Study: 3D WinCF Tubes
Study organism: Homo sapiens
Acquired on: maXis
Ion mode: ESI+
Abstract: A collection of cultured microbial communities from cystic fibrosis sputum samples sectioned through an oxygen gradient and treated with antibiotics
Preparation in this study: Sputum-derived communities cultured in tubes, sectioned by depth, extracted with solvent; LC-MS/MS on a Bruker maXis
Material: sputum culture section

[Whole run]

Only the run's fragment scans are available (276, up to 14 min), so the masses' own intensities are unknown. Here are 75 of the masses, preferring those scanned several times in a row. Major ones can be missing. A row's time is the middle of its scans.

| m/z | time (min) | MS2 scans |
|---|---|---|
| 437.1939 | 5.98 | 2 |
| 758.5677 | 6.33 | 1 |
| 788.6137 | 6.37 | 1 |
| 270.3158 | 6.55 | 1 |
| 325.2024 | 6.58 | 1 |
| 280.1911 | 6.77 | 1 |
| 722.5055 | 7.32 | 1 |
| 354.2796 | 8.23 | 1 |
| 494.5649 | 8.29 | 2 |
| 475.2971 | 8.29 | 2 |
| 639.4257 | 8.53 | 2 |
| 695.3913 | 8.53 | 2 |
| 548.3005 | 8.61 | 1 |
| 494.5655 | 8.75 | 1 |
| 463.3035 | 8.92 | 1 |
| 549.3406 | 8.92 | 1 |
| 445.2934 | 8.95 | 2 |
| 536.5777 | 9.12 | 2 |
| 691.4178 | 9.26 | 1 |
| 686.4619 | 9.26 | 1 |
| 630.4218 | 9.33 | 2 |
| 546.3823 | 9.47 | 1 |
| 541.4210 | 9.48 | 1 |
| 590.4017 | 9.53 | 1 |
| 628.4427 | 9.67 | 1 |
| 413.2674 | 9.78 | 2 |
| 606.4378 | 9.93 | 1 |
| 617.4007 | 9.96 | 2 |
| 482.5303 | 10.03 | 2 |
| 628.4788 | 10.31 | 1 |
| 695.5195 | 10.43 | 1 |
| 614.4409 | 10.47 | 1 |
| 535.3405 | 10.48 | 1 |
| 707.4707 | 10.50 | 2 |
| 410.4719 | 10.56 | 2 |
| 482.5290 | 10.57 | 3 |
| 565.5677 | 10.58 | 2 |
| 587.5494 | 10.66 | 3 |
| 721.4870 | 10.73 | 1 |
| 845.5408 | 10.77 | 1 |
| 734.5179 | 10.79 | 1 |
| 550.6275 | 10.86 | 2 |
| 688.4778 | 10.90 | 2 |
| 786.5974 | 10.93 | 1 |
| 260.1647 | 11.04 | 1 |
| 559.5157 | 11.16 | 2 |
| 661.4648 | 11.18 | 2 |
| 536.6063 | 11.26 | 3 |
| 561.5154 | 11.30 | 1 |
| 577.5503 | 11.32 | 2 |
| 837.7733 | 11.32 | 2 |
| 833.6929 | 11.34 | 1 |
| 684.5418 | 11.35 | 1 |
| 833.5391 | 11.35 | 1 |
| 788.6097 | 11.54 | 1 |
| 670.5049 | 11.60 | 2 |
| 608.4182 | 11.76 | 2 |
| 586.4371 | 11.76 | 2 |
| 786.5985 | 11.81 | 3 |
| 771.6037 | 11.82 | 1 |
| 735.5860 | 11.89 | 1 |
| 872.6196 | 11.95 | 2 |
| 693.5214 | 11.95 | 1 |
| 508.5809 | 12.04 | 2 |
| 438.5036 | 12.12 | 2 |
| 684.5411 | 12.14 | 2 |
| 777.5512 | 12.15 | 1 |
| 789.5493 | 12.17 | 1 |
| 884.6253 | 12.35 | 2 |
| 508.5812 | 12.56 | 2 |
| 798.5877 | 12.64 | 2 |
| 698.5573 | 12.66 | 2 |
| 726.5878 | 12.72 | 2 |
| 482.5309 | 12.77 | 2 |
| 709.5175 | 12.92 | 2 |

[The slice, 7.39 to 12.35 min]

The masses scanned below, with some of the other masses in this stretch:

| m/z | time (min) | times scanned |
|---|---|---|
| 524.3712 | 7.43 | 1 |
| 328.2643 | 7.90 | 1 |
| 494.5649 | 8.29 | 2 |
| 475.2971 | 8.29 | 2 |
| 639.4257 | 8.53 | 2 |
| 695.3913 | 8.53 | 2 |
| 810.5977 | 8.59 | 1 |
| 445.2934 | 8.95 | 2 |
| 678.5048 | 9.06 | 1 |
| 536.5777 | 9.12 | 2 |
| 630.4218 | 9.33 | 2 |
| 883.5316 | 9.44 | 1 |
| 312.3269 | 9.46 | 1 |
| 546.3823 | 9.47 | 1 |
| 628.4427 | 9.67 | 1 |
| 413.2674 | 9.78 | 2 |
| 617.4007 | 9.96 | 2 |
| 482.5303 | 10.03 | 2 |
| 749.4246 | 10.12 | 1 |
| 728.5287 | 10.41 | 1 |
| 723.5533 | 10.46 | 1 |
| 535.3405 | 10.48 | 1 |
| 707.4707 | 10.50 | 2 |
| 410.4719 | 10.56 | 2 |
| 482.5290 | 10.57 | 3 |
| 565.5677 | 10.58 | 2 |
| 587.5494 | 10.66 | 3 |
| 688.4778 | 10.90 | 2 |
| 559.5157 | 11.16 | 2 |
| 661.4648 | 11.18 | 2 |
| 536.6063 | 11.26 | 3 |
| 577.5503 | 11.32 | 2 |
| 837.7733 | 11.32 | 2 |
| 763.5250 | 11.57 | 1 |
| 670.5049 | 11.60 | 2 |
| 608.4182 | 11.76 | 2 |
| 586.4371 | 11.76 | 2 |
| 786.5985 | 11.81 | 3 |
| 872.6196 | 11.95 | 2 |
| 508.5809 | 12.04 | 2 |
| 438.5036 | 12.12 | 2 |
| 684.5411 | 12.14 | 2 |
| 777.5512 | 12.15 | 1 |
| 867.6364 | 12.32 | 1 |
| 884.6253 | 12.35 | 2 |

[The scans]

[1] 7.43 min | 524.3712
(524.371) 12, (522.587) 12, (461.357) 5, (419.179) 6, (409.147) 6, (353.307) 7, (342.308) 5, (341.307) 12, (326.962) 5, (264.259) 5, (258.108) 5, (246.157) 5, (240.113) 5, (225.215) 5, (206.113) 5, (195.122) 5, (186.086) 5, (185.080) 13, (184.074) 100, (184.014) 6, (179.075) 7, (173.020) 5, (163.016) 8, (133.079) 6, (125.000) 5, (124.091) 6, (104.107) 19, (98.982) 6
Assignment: Fragments are those of a lysophosphatidylcholine. Mass fits LPC 18:0, C26H54NO7P, as [M+H]+.
Assigned peaks:
- 524.371 = C26H55NO7P+ (precursor)
- 258.108 = C8H21NO6P+
- 184.014 = C7H7NO3P+
- 173.020 = C3H10O6P+
- 163.016 = C5H8O4P+
- 125.000 = C2H6O4P+
- 104.107 = C5H14NO+

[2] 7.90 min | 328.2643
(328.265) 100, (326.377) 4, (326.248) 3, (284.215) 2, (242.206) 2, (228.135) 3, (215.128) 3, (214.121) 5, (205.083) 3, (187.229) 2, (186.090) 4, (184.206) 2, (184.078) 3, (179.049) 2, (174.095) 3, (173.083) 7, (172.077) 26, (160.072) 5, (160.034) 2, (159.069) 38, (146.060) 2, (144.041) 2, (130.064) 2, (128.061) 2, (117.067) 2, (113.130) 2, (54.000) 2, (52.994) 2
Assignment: Likely formula C22H33NO ([M+H]+, ion C22H34NO+). Estimated probability 0.93. Likely class: Quinolines and derivatives.
Ranked candidates for C22H33NO [M+H]+:
- 2-Tridecyl-1H-quinolin-4-one, CCCCCCCCCCCCCc1cc(=O)c2ccccc2[nH]1: 0.32
- 2-dodecyl-1-methylquinolin-4-one, CCCCCCCCCCCCc1cc(=O)c2ccccc2n1C: 0.06
- none of these: 0.62
Assigned peaks:
- 328.265 = C22H34NO+ (precursor)
- 214.121 = C14H16NO+
- 186.090 = C12H12NO+
- 184.206 = C12H26N+
- 172.077 = C11H10NO+
- 146.060 = C9H8NO+
- 130.064 = C9H8N+

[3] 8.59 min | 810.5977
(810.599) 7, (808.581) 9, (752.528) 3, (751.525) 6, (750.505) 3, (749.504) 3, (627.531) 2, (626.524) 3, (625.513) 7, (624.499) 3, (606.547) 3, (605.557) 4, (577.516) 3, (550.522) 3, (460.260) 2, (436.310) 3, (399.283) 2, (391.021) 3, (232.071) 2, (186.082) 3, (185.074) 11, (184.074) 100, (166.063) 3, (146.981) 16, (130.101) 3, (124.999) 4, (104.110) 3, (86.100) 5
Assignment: Likely formula C46H84NO8P ([M+H]+, ion C46H85NO8P+). Estimated probability 0.91. Likely class: Glycerophospholipids.
Assigned peaks:
- 810.599 = C46H85NO8P+ (precursor)
- 751.525 = C43H76O8P+ loss of C3H9N
- 605.557 = C36H78O4P+
- 124.999 = C2H6O4P+

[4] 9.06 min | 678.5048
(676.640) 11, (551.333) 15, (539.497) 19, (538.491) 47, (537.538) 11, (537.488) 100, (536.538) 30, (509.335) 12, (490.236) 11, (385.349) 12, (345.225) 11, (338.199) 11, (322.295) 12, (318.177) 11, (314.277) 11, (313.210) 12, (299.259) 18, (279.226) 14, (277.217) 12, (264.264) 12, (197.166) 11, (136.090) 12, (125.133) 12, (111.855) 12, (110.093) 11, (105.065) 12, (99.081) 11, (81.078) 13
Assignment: Composition C36H73NO8P+; not identified further. Estimated probability 0.94. Likely class: Glycerophospholipids.
Assigned peaks:
- 537.488 = C34H65O4+
- 536.538 = C35H70NO2+
- 277.217 = C18H29O2+
- 125.133 = C9H17+
- 99.081 = C6H11O+

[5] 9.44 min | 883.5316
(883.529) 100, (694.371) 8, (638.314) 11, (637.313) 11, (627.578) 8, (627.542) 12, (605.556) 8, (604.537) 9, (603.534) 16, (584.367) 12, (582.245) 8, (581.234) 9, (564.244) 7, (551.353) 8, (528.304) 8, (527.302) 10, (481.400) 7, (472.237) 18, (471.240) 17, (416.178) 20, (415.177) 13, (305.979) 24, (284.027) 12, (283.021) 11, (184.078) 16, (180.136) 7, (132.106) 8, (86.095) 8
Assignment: Small ions: 86.095 C5H12N+. Commonly read as 86.095 (leucine or isoleucine immonium), though other structures fit. Formula: undetermined. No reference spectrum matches.

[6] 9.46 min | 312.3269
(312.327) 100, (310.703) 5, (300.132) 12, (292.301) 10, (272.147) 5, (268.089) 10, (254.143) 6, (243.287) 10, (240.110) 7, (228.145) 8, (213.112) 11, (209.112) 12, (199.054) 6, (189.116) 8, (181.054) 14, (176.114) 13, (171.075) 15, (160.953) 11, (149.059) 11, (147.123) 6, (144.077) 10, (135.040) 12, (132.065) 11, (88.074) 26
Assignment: Small ions: 88.074 C4H10NO+. Formula: undetermined. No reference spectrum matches.

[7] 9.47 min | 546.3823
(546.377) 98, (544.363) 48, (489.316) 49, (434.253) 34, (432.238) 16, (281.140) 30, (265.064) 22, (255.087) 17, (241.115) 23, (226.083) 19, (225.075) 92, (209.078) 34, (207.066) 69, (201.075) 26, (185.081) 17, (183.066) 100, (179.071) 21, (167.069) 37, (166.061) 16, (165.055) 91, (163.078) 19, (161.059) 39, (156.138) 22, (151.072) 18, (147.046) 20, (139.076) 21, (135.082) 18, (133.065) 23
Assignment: Formula: undetermined. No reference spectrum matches.

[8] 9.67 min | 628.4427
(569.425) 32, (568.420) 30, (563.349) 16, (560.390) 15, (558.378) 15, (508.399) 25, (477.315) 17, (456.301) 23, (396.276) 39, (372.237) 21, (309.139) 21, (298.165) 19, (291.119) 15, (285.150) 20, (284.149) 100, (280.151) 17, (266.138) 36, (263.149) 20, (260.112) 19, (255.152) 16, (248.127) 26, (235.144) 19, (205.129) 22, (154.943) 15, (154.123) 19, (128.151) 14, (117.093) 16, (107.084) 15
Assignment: Mass differences fit C2H4O2 to 568.420. Formula: undetermined. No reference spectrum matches.

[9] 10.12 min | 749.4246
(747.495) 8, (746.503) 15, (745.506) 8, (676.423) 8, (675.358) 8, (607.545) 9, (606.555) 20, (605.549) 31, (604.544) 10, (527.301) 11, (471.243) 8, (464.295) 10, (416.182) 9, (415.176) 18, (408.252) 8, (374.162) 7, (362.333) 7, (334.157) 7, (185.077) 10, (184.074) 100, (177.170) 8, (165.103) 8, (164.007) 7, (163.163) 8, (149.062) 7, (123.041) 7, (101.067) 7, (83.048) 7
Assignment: Formula: undetermined. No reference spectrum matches.

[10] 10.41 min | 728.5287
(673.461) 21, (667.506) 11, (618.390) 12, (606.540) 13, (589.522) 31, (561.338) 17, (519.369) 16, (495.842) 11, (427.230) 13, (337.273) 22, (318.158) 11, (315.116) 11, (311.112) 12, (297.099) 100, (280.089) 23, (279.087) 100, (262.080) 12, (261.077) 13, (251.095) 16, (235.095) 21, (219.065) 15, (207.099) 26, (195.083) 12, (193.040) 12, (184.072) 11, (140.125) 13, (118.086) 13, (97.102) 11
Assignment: Small ions: 118.086 C5H12NO2+, 97.102 C7H13+. Formula: undetermined. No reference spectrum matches.

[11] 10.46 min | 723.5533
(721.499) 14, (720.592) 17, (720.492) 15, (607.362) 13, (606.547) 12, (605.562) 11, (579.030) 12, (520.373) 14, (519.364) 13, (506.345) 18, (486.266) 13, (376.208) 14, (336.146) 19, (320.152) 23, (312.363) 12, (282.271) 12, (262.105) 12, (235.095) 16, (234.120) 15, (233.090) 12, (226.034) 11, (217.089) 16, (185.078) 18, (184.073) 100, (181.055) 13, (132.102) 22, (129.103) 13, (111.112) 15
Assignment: Small ions: 132.102 C6H14NO2+, 129.103 C6H13N2O+. Formula: undetermined. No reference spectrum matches.

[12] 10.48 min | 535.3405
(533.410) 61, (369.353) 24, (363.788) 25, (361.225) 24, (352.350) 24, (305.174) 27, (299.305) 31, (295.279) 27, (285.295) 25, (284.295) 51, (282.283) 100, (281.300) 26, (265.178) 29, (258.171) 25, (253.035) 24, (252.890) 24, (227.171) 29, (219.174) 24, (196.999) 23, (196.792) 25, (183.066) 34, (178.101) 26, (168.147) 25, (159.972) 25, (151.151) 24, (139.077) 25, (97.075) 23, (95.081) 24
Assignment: Ion formula probably C29H52KO6+. This ion alone may not settle the call. Some main peaks are unassigned, so the spectrum may be mixed.

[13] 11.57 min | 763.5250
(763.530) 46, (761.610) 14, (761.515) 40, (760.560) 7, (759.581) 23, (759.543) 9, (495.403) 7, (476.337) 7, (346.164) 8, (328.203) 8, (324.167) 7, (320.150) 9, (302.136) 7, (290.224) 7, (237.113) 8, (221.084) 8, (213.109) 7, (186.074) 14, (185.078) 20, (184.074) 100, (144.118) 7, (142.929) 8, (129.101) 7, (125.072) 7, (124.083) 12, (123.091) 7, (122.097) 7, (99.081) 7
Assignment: Small ions: 123.091 C7H11N2+, 122.097 C8H12N+. Formula: undetermined. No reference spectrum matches.

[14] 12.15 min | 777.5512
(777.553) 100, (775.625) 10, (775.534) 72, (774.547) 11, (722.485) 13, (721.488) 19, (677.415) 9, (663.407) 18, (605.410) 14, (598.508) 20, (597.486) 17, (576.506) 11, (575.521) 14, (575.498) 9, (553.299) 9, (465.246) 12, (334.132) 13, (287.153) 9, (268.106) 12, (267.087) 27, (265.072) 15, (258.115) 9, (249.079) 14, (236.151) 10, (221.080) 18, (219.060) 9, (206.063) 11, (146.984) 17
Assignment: Mass differences fit C4H8 to 721.488, C6H12O6 to 597.486. Formula: undetermined. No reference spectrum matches.

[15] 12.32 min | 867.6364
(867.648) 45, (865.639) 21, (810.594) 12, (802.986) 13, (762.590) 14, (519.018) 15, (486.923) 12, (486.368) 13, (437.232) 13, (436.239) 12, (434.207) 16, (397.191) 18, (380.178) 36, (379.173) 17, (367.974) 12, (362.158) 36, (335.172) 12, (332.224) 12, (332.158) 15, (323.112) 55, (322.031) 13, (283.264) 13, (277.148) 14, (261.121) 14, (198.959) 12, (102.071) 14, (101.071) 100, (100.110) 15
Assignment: Small ions: 101.071 C4H9N2O+. Formula: undetermined. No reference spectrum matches.

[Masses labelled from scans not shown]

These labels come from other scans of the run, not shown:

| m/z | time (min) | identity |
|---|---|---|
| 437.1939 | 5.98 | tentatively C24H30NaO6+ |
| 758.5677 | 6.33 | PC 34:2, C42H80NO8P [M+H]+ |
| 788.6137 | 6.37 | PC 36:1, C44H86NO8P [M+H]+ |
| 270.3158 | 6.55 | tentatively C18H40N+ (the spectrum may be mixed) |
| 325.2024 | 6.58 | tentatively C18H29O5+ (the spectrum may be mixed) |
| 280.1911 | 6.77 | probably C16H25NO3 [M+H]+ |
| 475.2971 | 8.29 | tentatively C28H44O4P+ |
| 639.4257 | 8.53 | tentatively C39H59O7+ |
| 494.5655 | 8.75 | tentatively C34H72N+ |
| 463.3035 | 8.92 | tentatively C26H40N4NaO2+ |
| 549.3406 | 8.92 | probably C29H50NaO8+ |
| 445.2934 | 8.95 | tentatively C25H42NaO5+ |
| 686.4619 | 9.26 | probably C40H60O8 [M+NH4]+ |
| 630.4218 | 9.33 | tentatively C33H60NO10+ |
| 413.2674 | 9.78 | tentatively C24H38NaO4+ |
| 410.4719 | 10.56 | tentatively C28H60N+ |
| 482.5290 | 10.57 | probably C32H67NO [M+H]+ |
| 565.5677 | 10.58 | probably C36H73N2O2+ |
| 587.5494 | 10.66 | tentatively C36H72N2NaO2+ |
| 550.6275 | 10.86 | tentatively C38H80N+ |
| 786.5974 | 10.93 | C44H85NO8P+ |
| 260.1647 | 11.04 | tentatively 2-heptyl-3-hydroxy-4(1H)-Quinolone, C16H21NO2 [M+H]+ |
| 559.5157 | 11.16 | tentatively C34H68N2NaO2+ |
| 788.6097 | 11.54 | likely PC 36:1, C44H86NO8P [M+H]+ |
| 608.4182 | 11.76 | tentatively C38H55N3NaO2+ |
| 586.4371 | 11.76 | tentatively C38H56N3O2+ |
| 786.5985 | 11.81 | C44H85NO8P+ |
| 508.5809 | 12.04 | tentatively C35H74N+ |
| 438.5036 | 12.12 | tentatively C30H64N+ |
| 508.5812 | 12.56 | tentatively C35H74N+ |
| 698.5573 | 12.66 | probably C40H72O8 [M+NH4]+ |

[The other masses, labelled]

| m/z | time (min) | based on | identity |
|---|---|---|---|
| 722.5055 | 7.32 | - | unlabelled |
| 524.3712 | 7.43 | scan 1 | LPC 18:0, C26H54NO7P [M+H]+ |
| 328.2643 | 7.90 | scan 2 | probably C22H33NO [M+H]+ |
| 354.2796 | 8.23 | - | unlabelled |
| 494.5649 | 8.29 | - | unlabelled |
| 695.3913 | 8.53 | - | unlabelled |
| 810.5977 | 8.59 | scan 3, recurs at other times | probably C46H84NO8P [M+H]+ (perhaps background, or a peak's tail) |
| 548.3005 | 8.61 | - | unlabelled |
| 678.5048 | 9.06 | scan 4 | C36H73NO8P+ |
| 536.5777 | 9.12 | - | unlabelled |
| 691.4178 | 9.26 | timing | probably [M+Na]+ of the molecule that gives 686.4619 (C40H60O8) |
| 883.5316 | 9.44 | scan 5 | unlabelled |
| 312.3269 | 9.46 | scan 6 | unlabelled |
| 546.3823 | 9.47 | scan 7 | unlabelled |
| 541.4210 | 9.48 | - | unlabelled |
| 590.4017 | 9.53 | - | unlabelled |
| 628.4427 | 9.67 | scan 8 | unlabelled |
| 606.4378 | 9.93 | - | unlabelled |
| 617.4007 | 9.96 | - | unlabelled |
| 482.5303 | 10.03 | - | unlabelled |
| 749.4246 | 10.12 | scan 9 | unlabelled |
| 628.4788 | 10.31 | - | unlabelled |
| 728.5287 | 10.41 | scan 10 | unlabelled |
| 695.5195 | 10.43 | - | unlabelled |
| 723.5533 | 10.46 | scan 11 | unlabelled |
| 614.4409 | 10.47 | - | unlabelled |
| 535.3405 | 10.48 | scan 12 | tentatively C29H52KO6+ (the spectrum may be mixed) |
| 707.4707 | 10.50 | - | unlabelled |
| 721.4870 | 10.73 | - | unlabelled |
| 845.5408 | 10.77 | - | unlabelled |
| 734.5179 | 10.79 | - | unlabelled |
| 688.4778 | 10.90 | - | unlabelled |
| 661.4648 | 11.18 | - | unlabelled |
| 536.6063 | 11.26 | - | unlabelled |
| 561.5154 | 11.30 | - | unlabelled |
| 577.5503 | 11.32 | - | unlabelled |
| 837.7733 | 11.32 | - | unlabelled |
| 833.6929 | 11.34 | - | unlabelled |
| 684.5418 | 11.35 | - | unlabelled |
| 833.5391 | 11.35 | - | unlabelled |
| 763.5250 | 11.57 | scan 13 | unlabelled |
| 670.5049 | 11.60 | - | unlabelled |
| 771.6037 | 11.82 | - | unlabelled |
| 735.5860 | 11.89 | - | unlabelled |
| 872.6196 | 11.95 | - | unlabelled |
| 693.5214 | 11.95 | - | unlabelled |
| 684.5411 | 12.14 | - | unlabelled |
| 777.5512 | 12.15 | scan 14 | unlabelled |
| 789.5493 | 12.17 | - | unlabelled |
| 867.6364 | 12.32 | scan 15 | unlabelled |
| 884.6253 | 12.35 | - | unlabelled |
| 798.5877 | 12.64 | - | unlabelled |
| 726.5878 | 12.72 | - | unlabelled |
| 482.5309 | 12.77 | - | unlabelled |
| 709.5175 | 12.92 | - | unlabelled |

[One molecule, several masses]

- At 9.26 min, 2 masses probably come from one molecule, C40H60O8: 686.4619 [M+NH4]+ and 691.4178 [M+Na]+.